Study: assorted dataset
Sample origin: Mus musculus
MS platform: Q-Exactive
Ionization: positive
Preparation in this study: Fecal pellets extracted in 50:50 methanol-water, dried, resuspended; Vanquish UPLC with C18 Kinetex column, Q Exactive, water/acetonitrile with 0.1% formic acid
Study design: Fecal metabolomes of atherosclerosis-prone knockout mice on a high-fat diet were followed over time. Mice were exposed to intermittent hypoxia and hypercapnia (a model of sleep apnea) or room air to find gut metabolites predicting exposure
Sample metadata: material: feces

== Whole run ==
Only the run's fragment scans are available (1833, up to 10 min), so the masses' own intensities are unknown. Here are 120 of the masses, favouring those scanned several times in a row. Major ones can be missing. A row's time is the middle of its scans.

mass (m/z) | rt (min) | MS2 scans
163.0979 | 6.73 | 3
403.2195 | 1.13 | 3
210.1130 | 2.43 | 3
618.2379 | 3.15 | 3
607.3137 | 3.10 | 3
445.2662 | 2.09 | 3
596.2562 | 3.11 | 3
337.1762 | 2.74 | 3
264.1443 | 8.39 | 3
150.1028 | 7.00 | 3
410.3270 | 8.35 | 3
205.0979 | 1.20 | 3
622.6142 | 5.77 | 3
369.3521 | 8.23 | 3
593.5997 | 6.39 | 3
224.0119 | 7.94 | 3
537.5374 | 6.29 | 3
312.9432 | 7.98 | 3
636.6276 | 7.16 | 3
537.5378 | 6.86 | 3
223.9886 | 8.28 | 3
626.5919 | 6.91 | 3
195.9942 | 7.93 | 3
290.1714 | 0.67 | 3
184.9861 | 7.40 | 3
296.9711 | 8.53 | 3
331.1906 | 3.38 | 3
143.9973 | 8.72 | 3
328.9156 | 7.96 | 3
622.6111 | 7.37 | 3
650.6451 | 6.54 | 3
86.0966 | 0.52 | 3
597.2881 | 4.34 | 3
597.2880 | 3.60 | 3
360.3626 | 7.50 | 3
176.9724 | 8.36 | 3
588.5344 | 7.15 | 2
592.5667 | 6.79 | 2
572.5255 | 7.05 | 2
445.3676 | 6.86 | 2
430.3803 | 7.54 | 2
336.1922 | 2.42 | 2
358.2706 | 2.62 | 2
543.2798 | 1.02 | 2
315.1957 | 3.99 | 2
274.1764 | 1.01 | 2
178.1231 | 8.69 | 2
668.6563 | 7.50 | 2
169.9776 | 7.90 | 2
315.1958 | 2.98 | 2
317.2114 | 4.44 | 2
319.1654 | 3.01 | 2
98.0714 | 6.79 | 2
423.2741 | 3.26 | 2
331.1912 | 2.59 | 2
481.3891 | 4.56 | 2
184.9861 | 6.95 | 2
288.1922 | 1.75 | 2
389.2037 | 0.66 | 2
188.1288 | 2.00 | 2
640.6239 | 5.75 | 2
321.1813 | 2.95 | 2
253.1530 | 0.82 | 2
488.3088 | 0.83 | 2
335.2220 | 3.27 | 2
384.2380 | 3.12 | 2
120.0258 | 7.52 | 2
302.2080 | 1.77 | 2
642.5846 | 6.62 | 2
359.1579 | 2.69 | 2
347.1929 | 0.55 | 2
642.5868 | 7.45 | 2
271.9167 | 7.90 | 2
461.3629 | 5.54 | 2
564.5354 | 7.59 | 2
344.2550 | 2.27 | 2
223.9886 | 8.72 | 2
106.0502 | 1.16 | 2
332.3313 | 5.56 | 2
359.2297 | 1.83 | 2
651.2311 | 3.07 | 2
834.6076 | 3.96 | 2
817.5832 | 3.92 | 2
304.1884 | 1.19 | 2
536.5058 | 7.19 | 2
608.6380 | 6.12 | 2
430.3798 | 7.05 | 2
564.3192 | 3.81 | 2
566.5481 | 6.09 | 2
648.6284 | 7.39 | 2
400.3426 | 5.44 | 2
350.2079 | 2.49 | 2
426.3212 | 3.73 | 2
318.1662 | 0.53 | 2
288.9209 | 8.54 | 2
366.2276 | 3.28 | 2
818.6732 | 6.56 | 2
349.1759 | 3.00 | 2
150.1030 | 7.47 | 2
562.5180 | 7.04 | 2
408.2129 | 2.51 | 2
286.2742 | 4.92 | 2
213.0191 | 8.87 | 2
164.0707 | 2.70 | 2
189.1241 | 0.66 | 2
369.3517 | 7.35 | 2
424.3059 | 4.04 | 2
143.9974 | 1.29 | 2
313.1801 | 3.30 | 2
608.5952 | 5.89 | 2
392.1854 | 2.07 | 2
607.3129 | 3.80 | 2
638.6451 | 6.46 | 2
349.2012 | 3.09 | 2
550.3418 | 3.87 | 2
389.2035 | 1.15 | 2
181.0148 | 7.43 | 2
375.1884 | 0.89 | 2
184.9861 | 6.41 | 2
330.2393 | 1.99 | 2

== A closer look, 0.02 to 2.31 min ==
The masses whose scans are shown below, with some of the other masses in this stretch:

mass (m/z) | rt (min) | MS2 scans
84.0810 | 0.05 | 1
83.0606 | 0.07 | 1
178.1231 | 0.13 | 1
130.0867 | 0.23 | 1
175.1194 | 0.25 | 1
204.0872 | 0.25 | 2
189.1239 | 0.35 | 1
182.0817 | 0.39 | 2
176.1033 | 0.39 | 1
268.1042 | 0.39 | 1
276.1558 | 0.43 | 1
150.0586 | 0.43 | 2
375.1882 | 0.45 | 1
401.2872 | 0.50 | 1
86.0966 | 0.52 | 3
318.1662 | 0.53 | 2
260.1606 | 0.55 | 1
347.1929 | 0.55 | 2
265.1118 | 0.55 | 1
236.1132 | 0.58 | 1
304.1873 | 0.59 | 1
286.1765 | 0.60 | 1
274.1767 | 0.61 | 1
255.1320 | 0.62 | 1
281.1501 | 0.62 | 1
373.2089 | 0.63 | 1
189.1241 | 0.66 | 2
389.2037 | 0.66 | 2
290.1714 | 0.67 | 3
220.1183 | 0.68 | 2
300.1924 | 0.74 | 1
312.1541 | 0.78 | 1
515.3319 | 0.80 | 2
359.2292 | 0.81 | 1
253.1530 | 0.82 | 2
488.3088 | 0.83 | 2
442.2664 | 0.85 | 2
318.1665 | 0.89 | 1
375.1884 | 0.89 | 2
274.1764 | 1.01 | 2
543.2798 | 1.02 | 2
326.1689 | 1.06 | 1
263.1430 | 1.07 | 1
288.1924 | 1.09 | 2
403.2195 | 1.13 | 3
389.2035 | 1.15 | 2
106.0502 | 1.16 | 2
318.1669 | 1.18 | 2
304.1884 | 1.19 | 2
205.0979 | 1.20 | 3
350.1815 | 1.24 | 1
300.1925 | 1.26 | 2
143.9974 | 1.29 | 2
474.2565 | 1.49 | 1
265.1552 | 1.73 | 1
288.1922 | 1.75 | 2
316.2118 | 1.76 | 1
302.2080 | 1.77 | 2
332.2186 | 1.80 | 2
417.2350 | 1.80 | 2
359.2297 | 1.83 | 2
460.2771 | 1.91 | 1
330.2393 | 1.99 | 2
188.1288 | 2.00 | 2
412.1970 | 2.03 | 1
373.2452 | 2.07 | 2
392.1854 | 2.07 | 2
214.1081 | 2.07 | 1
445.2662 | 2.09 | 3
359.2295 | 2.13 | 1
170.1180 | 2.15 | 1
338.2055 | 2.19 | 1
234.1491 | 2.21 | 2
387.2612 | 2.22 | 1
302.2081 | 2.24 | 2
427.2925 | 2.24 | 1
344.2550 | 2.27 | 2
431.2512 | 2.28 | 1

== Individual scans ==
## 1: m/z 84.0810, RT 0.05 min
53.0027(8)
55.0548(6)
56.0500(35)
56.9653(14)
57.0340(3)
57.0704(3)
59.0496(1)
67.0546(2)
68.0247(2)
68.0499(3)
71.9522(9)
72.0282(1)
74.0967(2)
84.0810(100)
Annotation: Ion formula C5H10N+; adduct and structure open. Confidence 0.99.
Assigned peaks:
55.0548 C4H7+ (CH3N lost)
56.0500 C3H6N+ (C2H4 lost)
57.0704 C4H9+ (HCN lost)
67.0546 C5H7+ (NH3 lost)
68.0499 C4H6N+ (CH4 lost)
84.0810 C5H10N+ precursor
Ranked candidates for C5H11NO [M+H-H2O]+:
N-Butylformamide, CCCCNC=O, p=9%
Pentanamide, CCCCC(N)=O, p=5%
N-Isobutylformamide, CC(C)CNC=O, p=3%
Diethylformamide, CCN(C=O)CC, p=3%
none of these, p=80%

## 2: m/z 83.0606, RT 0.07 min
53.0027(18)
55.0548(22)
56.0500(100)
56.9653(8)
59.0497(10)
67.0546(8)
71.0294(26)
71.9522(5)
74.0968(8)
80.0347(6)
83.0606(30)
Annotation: Ion C4H7N2+, likely [M+H]+ of C4H6N2; structure open. Confidence 0.97.
Assigned peaks:
56.0500 C3H6N+ (HCN lost)
83.0606 C4H7N2+ precursor
Ranked candidates for C4H6N2 [M+H]+:
Fomepizole, Cc1cn[nH]c1, p=32%
4-methylimidazole, Cc1cnc[nH]1, p=6%
none of these, p=62%

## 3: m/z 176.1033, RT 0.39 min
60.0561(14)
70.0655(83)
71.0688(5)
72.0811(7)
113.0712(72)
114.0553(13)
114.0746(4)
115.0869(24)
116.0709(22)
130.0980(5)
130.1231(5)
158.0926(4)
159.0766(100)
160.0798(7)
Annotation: Level 2: Citrulline | C6H13N3O3 | [M+H]+ | NC(=O)NCCCC(N)C(=O)O Stereochemistry is not determined. (Organic acids and derivatives > Carboxylic acids and derivatives).
Assigned peaks:
70.0655 C4H8N+
113.0712 C5H9N2O+ (CH5NO2 lost)
114.0553 C5H8NO2+ (CH6N2O lost)
115.0869 C5H11N2O+ (CH3NO2 lost)
116.0709 C5H10NO2+ (CH4N2O lost)
130.0980 C5H12N3O+ (CH2O2 lost)
159.0766 C6H11N2O3+ (NH3 lost)

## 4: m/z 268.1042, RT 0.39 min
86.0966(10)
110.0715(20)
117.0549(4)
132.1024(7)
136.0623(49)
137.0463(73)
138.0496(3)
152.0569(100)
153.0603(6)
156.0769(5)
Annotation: Ion C10H14N5O4+, likely [M+H]+ of C10H13N5O4; structure open. Confidence 1.00. Likely class: Purine nucleosides.
Assigned peaks:
110.0715 C5H8N3+
136.0623 C5H6N5+
137.0463 C5H5N4O+
152.0569 C5H6N5O+
156.0769 C6H10N3O2+
Ranked candidates for C10H13N5O4 [M+H]+:
2'-Deoxyguanosine, N=c1nc(O)c2ncn(C3CC(O)C(CO)O3)c2[nH]1, p=14%
none of these, p=86%

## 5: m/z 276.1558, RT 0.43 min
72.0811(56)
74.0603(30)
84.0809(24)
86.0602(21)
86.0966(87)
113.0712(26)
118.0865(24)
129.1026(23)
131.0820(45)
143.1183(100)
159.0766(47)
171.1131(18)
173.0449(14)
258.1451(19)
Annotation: Ion C11H22N3O5+, likely [M+H]+ of C11H21N3O5; structure open. Confidence 0.98.
Assigned peaks:
72.0811 C4H10N+
74.0603 C3H8NO+
84.0809 C5H10N+
86.0602 C4H8NO+
86.0966 C5H12N+
113.0712 C5H9N2O+
118.0865 C5H12NO2+
129.1026 C6H13N2O+
131.0820 C5H11N2O2+
143.1183 C7H15N2O+
159.0766 C6H11N2O3+
171.1131 C8H15N2O2+
173.0449 C7H9O5+
258.1451 C11H20N3O4+ (H2O lost)

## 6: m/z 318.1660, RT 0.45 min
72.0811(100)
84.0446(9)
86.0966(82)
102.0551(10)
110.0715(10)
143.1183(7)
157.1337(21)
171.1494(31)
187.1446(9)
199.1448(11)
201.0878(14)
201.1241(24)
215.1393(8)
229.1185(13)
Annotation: Ion C13H24N3O6+, likely [M+H]+ of C13H23N3O6; structure open. Confidence 0.99.
Assigned peaks:
72.0811 C4H10N+
84.0446 C4H6NO+
86.0966 C5H12N+
102.0551 C4H8NO2+
110.0715 C5H8N3+
143.1183 C7H15N2O+
157.1337 C8H17N2O+
171.1494 C9H19N2O+
187.1446 C9H19N2O2+
199.1448 C10H19N2O2+
201.0878 C8H13N2O4+
201.1241 C9H17N2O3+
215.1393 C10H19N2O3+
229.1185 C10H17N2O4+ (C3H7NO2 lost)

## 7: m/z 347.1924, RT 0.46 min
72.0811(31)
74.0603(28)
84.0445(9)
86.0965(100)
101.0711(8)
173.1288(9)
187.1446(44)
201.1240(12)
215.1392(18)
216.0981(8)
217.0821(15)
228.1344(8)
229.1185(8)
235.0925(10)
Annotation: Ion C14H27N4O6+, likely [M+H]+ of C14H26N4O6; structure open. Confidence 0.97.
Assigned peaks:
72.0811 C4H10N+
74.0603 C3H8NO+
84.0445 C4H6NO+
86.0965 C5H12N+
101.0711 C4H9N2O+
173.1288 C8H17N2O2+
187.1446 C9H19N2O2+
201.1240 C9H17N2O3+
215.1392 C10H19N2O3+
216.0981 C8H14N3O4+
217.0821 C8H13N2O5+
228.1344 C10H18N3O3+
229.1185 C10H17N2O4+
235.0925 C8H15N2O6+

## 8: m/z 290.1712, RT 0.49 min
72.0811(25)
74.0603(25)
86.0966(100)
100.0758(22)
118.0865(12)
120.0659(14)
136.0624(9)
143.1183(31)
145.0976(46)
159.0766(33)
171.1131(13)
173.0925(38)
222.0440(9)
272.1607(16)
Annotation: Ion C12H24N3O5+, likely [M+H]+ of C12H23N3O5; structure open. Confidence 1.00.
Assigned peaks:
72.0811 C4H10N+
74.0603 C3H8NO+
86.0966 C5H12N+
100.0758 C5H10NO+
118.0865 C5H12NO2+
120.0659 C4H10NO3+
143.1183 C7H15N2O+
145.0976 C6H13N2O2+
159.0766 C6H11N2O3+
171.1131 C8H15N2O2+
173.0925 C7H13N2O3+
272.1607 C12H22N3O4+ (H2O lost)

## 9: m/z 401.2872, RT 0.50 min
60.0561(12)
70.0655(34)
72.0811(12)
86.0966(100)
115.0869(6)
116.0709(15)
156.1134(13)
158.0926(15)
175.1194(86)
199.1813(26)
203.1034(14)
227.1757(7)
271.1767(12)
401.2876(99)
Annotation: [M+H]+ of C18H36N6O4: isoleucylleucylarginine, CCC(C)C(N)C(=O)NC(CC(C)C)C(=O)NC(CCCN=C(N)N)C(=O)O, or an isomer much like it. Confidence 0.96. Likely class: Polypeptides.
Assigned peaks:
70.0655 C4H8N+
72.0811 C4H10N+
86.0966 C5H12N+
115.0869 C5H11N2O+
116.0709 C5H10NO2+
156.1134 C7H14N3O+
158.0926 C6H12N3O2+
175.1194 C6H15N4O2+
199.1813 C11H23N2O+
203.1034 C8H15N2O4+
227.1757 C12H23N2O2+
271.1767 C12H23N4O3+
401.2876 C18H37N6O4+ precursor

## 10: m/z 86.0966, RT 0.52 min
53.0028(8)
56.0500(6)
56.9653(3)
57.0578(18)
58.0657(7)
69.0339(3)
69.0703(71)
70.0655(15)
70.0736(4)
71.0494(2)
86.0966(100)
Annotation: Ion formula C5H12N+; adduct and structure open. Possibly formed in the source. Confidence 1.00.
Assigned peaks:
56.0500 C3H6N+ (C2H6 lost)
58.0657 C3H8N+ (C2H4 lost)
69.0703 C5H9+ (NH3 lost)
70.0655 C4H8N+ (CH4 lost)
86.0966 C5H12N+ precursor

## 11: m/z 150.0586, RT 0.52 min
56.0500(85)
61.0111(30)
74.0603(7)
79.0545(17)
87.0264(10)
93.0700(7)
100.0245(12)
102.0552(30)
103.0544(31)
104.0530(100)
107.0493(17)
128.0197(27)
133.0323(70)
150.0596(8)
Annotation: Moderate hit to Methionine, NC(CCSC)C(=O)O; C5H11NO2S as [M+H]+. The formula is firmer than the structure. Compound class: Organic acids and derivatives / Carboxylic acids and derivatives.
Assigned peaks:
56.0500 C3H6N+ (C2H6O2S lost)
61.0111 C2H5S+ (C3H7NO2 lost)
74.0603 C3H8NO+ (C2H4OS lost)
87.0264 C4H7S+ (CH5NO2 lost)
102.0552 C4H8NO2+ (CH4S lost)
104.0530 C4H10NS+ (CH2O2 lost)
133.0323 C5H9O2S+ (NH3 lost)
150.0596 C5H12NO2S+ precursor

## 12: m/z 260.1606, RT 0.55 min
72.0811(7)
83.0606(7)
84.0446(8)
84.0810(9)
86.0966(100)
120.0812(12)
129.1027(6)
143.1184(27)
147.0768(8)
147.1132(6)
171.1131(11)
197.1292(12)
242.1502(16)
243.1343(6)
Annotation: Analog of Gly-Ile (CCC(C)C(NC(=O)CN)C(=O)O); mass difference +71.0371, +C3H5NO. So [M+H]+ of C11H21N3O4. The formula is firmer than the structure.
Assigned peaks:
72.0811 C4H10N+
84.0446 C4H6NO+
84.0810 C5H10N+
86.0966 C5H12N+
120.0812 C8H10N+
129.1027 C6H13N2O+
143.1184 C7H15N2O+
147.1132 C6H15N2O2+
171.1131 C8H15N2O2+ (C3H7NO2 lost)
197.1292 C10H17N2O2+ (CH5NO2 lost)
242.1502 C11H20N3O3+ (H2O lost)
243.1343 C11H19N2O4+ (NH3 lost)

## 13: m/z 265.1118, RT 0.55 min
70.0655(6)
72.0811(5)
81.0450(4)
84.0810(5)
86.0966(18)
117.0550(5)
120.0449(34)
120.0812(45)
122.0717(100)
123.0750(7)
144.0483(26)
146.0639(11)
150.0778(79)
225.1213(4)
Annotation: Ion formula C12H17N4OS+; adduct and structure open. Confidence 1.00. Likely class: Diazines.
Assigned peaks:
70.0655 C4H8N+
72.0811 C4H10N+
84.0810 C5H10N+
86.0966 C5H12N+
120.0449 C7H6NO+
120.0812 C8H10N+
122.0717 C6H8N3+
144.0483 C6H10NOS+
146.0639 C6H12NOS+

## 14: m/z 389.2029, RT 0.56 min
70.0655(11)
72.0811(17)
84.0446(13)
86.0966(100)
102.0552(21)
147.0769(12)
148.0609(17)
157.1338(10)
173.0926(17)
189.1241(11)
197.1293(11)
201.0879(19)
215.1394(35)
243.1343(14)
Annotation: Ion C16H29N4O7+, likely [M+H]+ of C16H28N4O7; structure open. Confidence 0.97. Likely class: Polypeptides.
Assigned peaks:
70.0655 C4H8N+
72.0811 C4H10N+
84.0446 C4H6NO+
86.0966 C5H12N+
102.0552 C4H8NO2+
147.0769 C5H11N2O3+
148.0609 C5H10NO4+
157.1338 C8H17N2O+
173.0926 C7H13N2O3+
189.1241 C8H17N2O3+
197.1293 C10H17N2O2+
201.0879 C8H13N2O4+
215.1394 C10H19N2O3+
243.1343 C11H19N2O4+

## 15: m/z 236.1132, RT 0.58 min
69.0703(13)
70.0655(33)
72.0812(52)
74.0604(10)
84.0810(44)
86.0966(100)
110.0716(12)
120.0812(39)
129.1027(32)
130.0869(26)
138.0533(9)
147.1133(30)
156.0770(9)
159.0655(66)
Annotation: Ion formula C9H18NO6+; adduct and structure open. Confidence 0.91.
Assigned peaks:
69.0703 C5H9+
159.0655 C7H11O4+ (C2H7NO2 lost)

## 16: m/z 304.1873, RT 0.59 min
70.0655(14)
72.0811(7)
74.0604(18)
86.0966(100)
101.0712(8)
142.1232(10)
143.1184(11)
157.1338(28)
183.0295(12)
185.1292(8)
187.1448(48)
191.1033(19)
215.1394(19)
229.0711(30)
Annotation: Ion C13H26N3O5+, likely [M+H]+ of C13H25N3O5; structure open. Confidence 0.96. Likely class: Polypeptides.
Assigned peaks:
70.0655 C4H8N+
72.0811 C4H10N+
74.0604 C3H8NO+
86.0966 C5H12N+
101.0712 C4H9N2O+
142.1232 C8H16NO+
143.1184 C7H15N2O+
157.1338 C8H17N2O+
185.1292 C9H17N2O2+
187.1448 C9H19N2O2+
191.1033 C7H15N2O4+
215.1394 C10H19N2O3+ (C3H7NO2 lost)
Ranked candidates for C13H25N3O5 [M+H]+:
Ile-Ala-Thr, CCC(C)C(N)C(=O)NC(C)C(=O)NC(C(=O)O)C(C)O, p=23%
Leu-Ala-Thr, CC(C)CC(N)C(=O)NC(C)C(=O)NC(C(=O)O)C(C)O, p=6%
none of these, p=71%

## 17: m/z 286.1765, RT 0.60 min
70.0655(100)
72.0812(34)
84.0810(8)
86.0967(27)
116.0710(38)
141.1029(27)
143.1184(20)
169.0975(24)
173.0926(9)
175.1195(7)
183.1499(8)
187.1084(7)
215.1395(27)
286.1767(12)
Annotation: Comes out with scan 16, and the two masses fit one molecule, C13H25N3O5, as [M+H]+ there and [M+H-H2O]+ here. That would make the ion C13H24N3O4+.
Assigned peaks:
70.0655 C4H8N+
72.0812 C4H10N+
84.0810 C5H10N+
86.0967 C5H12N+
116.0710 C5H10NO2+
141.1029 C7H13N2O+
143.1184 C7H15N2O+
169.0975 C8H13N2O2+
173.0926 C7H13N2O3+
183.1499 C10H19N2O+
187.1084 C8H15N2O3+ (C5H9NO lost)
215.1395 C10H19N2O3+ (C3H5NO lost)
286.1767 C13H24N3O4+ precursor

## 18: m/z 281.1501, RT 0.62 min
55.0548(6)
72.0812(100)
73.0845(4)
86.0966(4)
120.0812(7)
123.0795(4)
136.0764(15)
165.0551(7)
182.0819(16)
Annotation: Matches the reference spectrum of Val-Tyr. Formula C14H20N2O4, ion [M+H]+, structure CC(C)C(N)C(=O)NC(Cc1ccc(O)cc1)C(=O)O. Regioisomers cannot be ruled out by MS2. Compound class: Organic acids and derivatives > Carboxylic acids and derivatives.
Assigned peaks:
55.0548 C4H7+
72.0812 C4H10N+ valine immonium
136.0764 C8H10NO+ tyrosine immonium
165.0551 C9H9O3+
182.0819 C9H12NO3+ (C5H9NO lost)

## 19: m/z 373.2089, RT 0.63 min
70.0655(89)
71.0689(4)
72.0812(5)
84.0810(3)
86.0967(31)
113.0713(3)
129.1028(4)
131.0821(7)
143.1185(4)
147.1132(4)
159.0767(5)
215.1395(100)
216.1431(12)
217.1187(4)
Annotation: Ion C16H29N4O6+, likely [M+H]+ of C16H28N4O6; structure open. Confidence 1.00. Likely class: Polypeptides.
Assigned peaks:
70.0655 C4H8N+
72.0812 C4H10N+
86.0967 C5H12N+
129.1028 C6H13N2O+
131.0821 C5H11N2O2+
159.0767 C6H11N2O3+
215.1395 C10H19N2O3+
217.1187 C9H17N2O4+
Ranked candidates for C16H28N4O6 [M+H]+:
CC(NC(=O)C(N)CO)C(=O)N1CCCC1C(=O)NC(C(=O)O)C(C)C (in silico), p=6%
CC(N)C(=O)NC(CO)C(=O)N1CCCC1C(=O)NC(C(=O)O)C(C)C (in silico), p=6%
none of these, p=88%

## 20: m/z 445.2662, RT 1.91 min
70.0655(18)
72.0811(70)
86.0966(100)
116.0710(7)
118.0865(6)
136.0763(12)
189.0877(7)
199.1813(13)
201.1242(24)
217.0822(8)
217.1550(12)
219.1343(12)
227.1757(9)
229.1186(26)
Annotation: Ion C20H37N4O7+, likely [M+H]+ of C20H36N4O7; structure open. Confidence 0.98.
Assigned peaks:
70.0655 C4H8N+
72.0811 C4H10N+
86.0966 C5H12N+
116.0710 C5H10NO2+
118.0865 C5H12NO2+
136.0763 C8H10NO+
189.0877 C7H13N2O4+
199.1813 C11H23N2O+
201.1242 C9H17N2O3+
217.0822 C8H13N2O5+
217.1550 C10H21N2O3+
219.1343 C9H19N2O4+
227.1757 C12H23N2O2+
229.1186 C10H17N2O4+
Ranked candidates for C20H36N4O7 [M+H]+:
CC(C)C(N)C(=O)NC(CCC(=O)O)C(=O)NC(C(=O)NC(C(=O)O)C(C)C)C(C)C (in silico), p=9%
CC(C)C(NC(=O)C(NC(=O)C(NC(=O)C(N)CCC(=O)O)C(C)C)C(C)C)C(=O)O (in silico), p=3%
none of these, p=88%

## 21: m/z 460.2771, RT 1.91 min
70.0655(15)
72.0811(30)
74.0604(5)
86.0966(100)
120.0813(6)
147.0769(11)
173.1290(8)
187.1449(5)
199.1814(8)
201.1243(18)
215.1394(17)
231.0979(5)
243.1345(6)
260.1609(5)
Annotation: Ion C20H38N5O7+, likely [M+H]+ of C20H37N5O7; structure open. Confidence 0.96.
Assigned peaks:
70.0655 C4H8N+
72.0811 C4H10N+
74.0604 C3H8NO+
86.0966 C5H12N+
120.0813 C8H10N+
147.0769 C5H11N2O3+
173.1290 C8H17N2O2+
187.1449 C9H19N2O2+
199.1814 C11H23N2O+
201.1243 C9H17N2O3+
215.1394 C10H19N2O3+
231.0979 C9H15N2O5+
243.1345 C11H19N2O4+
260.1609 C11H22N3O4+

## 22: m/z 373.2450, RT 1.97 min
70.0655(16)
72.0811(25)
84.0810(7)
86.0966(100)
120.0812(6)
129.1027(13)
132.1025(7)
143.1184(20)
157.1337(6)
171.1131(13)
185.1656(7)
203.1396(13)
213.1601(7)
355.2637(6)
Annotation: Ion C17H33N4O5+, likely [M+H]+ of C17H32N4O5; structure open. Confidence 0.95.
Assigned peaks:
70.0655 C4H8N+
72.0811 C4H10N+
84.0810 C5H10N+
86.0966 C5H12N+
120.0812 C8H10N+
129.1027 C6H13N2O+
132.1025 C6H14NO2+
143.1184 C7H15N2O+
157.1337 C8H17N2O+
171.1131 C8H15N2O2+
185.1656 C10H21N2O+
203.1396 C9H19N2O3+
213.1601 C11H21N2O2+

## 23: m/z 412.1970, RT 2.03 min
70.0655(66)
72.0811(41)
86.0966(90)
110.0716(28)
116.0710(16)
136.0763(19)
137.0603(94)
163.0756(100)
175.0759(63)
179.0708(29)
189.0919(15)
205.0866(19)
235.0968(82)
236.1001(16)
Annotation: Ion formula C20H30NO8+; adduct and structure open. Confidence 0.98.
Assigned peaks:
137.0603 C8H9O2+
163.0756 C10H11O2+
175.0759 C11H11O2+
179.0708 C10H11O3+
189.0919 C12H13O2+
205.0866 C12H13O3+
235.0968 C13H15O4+

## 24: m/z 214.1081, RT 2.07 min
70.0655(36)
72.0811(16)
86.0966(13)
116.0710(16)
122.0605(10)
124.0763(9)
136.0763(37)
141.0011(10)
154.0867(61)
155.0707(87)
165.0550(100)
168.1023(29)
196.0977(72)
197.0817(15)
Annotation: Ion formula C10H16NO4+; adduct and structure open. Confidence 0.98.
Assigned peaks:
70.0655 C4H8N+
72.0811 C4H10N+
86.0966 C5H12N+
116.0710 C5H10NO2+ (C5H6O2 lost)
122.0605 C7H8NO+ (C3H8O3 lost)
124.0763 C7H10NO+ (C3H6O3 lost)
136.0763 C8H10NO+ (C2H6O3 lost)
154.0867 C8H12NO2+ (C2H4O2 lost)
155.0707 C8H11O3+ (C2H5NO lost)
165.0550 C9H9O3+
168.1023 C9H14NO2+ (CH2O2 lost)
196.0977 C10H14NO3+ (H2O lost)
197.0817 C10H13O4+ (NH3 lost)

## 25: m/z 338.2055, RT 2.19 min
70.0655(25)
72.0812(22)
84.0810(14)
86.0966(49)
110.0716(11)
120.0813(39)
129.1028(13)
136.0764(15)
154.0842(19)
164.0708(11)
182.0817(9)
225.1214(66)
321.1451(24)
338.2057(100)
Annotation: Ion C15H29N3NaO4+, likely [M+Na]+ of C15H29N3O4; structure open. Confidence 0.94.
Assigned peaks:
70.0655 C4H8N+
72.0812 C4H10N+
84.0810 C5H10N+
86.0966 C5H12N+
110.0716 C5H8N3+
120.0813 C8H10N+
129.1028 C6H13N2O+
136.0764 C8H10NO+
154.0842 C6H13NNaO2+
164.0708 C9H10NO2+
182.0817 C9H12NO3+
225.1214 C9H18N2NaO3+
338.2057 C15H29N3NaO4+ precursor

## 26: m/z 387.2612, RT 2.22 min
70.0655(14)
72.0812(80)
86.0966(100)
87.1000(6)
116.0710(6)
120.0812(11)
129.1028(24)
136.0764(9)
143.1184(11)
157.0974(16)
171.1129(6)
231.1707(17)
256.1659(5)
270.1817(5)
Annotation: Ion C18H35N4O5+, likely [M+H]+ of C18H34N4O5; structure open. Confidence 0.96. Likely class: Polypeptides.
Assigned peaks:
70.0655 C4H8N+
72.0812 C4H10N+
86.0966 C5H12N+
116.0710 C5H10NO2+
120.0812 C8H10N+
129.1028 C6H13N2O+
136.0764 C8H10NO+
143.1184 C7H15N2O+
157.0974 C7H13N2O2+
171.1129 C8H15N2O2+
231.1707 C11H23N2O3+
256.1659 C12H22N3O3+
270.1817 C13H24N3O3+
Ranked candidates for C18H34N4O5 [M+H]+:
CCC(C)C(NC(=O)C(NC(=O)C(NC(=O)CN)C(C)C)C(C)C)C(=O)O (in silico), p=8%
CC(C)CC(NC(=O)C(NC(=O)C(NC(=O)CN)C(C)C)C(C)C)C(=O)O (in silico), p=3%
none of these, p=89%

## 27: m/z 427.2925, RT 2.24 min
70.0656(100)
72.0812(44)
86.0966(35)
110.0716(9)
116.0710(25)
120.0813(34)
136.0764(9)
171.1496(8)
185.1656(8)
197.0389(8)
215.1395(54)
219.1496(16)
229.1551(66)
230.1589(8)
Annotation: Ion C21H39N4O5+, likely [M+H]+ of C21H38N4O5; structure open. Confidence 0.98. Likely class: Polypeptides.
Assigned peaks:
70.0656 C4H8N+
72.0812 C4H10N+
86.0966 C5H12N+
110.0716 C5H8N3+
116.0710 C5H10NO2+
120.0813 C8H10N+
136.0764 C8H10NO+
171.1496 C9H19N2O+
185.1656 C10H21N2O+
215.1395 C10H19N2O3+
219.1496 C13H19N2O+
229.1551 C11H21N2O3+

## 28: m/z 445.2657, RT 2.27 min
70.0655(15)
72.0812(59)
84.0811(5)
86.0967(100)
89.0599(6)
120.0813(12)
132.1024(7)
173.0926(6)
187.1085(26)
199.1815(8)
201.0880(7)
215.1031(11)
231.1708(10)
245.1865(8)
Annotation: Ion C20H37N4O7+, likely [M+H]+ of C20H36N4O7; structure open. Confidence 0.97.
Assigned peaks:
70.0655 C4H8N+
72.0812 C4H10N+
84.0811 C5H10N+
86.0967 C5H12N+
89.0599 C4H9O2+
120.0813 C8H10N+
132.1024 C6H14NO2+
173.0926 C7H13N2O3+
187.1085 C8H15N2O3+
199.1815 C11H23N2O+
201.0880 C8H13N2O4+
215.1031 C9H15N2O4+
231.1708 C11H23N2O3+
245.1865 C12H25N2O3+

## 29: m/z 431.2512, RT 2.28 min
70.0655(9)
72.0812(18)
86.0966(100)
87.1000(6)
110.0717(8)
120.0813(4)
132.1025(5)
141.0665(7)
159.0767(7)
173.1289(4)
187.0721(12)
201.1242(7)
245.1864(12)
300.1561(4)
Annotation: Ion C19H35N4O7+, likely [M+H]+ of C19H34N4O7; structure open. Confidence 0.93.
Assigned peaks:
70.0655 C4H8N+
72.0812 C4H10N+
86.0966 C5H12N+
110.0717 C5H8N3+
120.0813 C8H10N+
132.1025 C6H14NO2+
141.0665 C6H9N2O2+
159.0767 C6H11N2O3+
173.1289 C8H17N2O2+
187.0721 C7H11N2O4+
201.1242 C9H17N2O3+
245.1864 C12H25N2O3+
300.1561 C13H22N3O5+

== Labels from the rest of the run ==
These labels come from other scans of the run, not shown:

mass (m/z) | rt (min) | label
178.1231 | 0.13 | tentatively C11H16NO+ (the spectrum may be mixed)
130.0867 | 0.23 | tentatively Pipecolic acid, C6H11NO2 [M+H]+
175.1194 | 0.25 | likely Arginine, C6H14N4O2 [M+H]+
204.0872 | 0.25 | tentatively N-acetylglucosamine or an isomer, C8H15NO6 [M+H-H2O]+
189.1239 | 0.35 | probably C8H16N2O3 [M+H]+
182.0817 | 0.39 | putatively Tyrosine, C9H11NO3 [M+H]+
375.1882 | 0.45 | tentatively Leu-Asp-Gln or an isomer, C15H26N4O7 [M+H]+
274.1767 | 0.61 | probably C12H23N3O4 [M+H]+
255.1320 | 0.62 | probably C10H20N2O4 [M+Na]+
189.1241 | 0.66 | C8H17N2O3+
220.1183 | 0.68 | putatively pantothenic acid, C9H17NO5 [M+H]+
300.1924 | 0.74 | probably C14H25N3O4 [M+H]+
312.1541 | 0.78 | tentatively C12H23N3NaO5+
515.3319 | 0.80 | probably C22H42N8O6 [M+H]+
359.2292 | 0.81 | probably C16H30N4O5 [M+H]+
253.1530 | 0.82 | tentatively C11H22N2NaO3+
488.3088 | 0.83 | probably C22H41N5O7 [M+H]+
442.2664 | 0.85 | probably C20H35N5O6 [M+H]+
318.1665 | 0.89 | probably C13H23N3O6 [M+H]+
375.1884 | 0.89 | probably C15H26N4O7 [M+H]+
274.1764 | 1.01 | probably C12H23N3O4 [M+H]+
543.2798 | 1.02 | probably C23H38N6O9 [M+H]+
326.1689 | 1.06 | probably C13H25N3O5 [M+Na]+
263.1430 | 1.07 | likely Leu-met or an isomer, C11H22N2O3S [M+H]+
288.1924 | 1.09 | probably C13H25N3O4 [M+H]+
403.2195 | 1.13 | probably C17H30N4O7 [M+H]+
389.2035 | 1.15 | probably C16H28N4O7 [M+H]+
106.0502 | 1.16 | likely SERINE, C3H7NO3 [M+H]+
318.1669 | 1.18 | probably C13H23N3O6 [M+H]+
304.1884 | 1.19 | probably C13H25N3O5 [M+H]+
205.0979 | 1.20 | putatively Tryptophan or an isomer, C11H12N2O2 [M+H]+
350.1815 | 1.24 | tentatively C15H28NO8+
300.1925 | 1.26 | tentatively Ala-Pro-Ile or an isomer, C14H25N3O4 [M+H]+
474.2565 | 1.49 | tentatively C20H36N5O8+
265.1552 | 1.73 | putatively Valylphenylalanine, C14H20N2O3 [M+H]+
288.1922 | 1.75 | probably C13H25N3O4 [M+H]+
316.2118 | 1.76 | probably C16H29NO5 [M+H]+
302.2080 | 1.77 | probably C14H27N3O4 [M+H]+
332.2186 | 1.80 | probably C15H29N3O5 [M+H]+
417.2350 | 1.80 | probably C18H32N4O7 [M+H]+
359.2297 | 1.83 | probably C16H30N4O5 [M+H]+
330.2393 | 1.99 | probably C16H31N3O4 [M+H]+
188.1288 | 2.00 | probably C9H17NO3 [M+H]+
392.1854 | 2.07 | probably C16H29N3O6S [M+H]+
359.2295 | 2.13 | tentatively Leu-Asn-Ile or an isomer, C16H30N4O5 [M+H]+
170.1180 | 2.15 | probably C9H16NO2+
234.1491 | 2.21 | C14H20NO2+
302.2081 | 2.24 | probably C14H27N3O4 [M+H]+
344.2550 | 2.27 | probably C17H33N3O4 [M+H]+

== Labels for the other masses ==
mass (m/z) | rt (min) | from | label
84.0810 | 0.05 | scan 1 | C5H10N+
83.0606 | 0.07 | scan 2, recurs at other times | probably C4H6N2 [M+H]+ (perhaps background, or a peak's tail)
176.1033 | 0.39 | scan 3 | putatively Citrulline, C6H13N3O3 [M+H]+
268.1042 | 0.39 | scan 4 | probably C10H13N5O4 [M+H]+
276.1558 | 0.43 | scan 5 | probably C11H21N3O5 [M+H]+
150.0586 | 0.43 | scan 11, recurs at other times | tentatively Methionine or an isomer, C5H11NO2S [M+H]+ (perhaps background, or a peak's tail)
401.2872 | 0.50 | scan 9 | isoleucylleucylarginine or an isomer, C18H36N6O4 [M+H]+
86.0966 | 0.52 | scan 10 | C5H12N+
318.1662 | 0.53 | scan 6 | probably C13H23N3O6 [M+H]+
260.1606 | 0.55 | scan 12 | probably C11H21N3O4 [M+H]+
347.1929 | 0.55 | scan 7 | probably C14H26N4O6 [M+H]+
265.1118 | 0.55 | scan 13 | C12H17N4OS+
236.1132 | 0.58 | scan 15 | C9H18NO6+
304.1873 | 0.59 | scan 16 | probably C13H25N3O5 [M+H]+
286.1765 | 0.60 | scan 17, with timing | probably [M+H-H2O]+ of the molecule that gives 304.1873 (C13H25N3O5)
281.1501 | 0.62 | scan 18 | putatively Val-Tyr, C14H20N2O4 [M+H]+
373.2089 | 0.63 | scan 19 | probably C16H28N4O6 [M+H]+
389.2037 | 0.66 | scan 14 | probably C16H28N4O7 [M+H]+
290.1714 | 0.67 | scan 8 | probably C12H23N3O5 [M+H]+
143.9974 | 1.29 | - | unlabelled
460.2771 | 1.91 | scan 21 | probably C20H37N5O7 [M+H]+
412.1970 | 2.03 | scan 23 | C20H30NO8+
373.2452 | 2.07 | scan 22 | probably C17H32N4O5 [M+H]+
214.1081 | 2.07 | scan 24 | C10H16NO4+
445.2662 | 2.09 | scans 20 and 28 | probably C20H36N4O7 [M+H]+
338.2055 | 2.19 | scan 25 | probably C15H29N3O4 [M+Na]+
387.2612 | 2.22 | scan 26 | probably C18H34N4O5 [M+H]+
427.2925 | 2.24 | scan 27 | probably C21H38N4O5 [M+H]+
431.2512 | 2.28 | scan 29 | probably C19H34N4O7 [M+H]+

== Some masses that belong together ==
- At 0.59 min, 2 masses probably come from one molecule, C13H25N3O5: 304.1873 [M+H]+ and 286.1765 [M+H-H2O]+.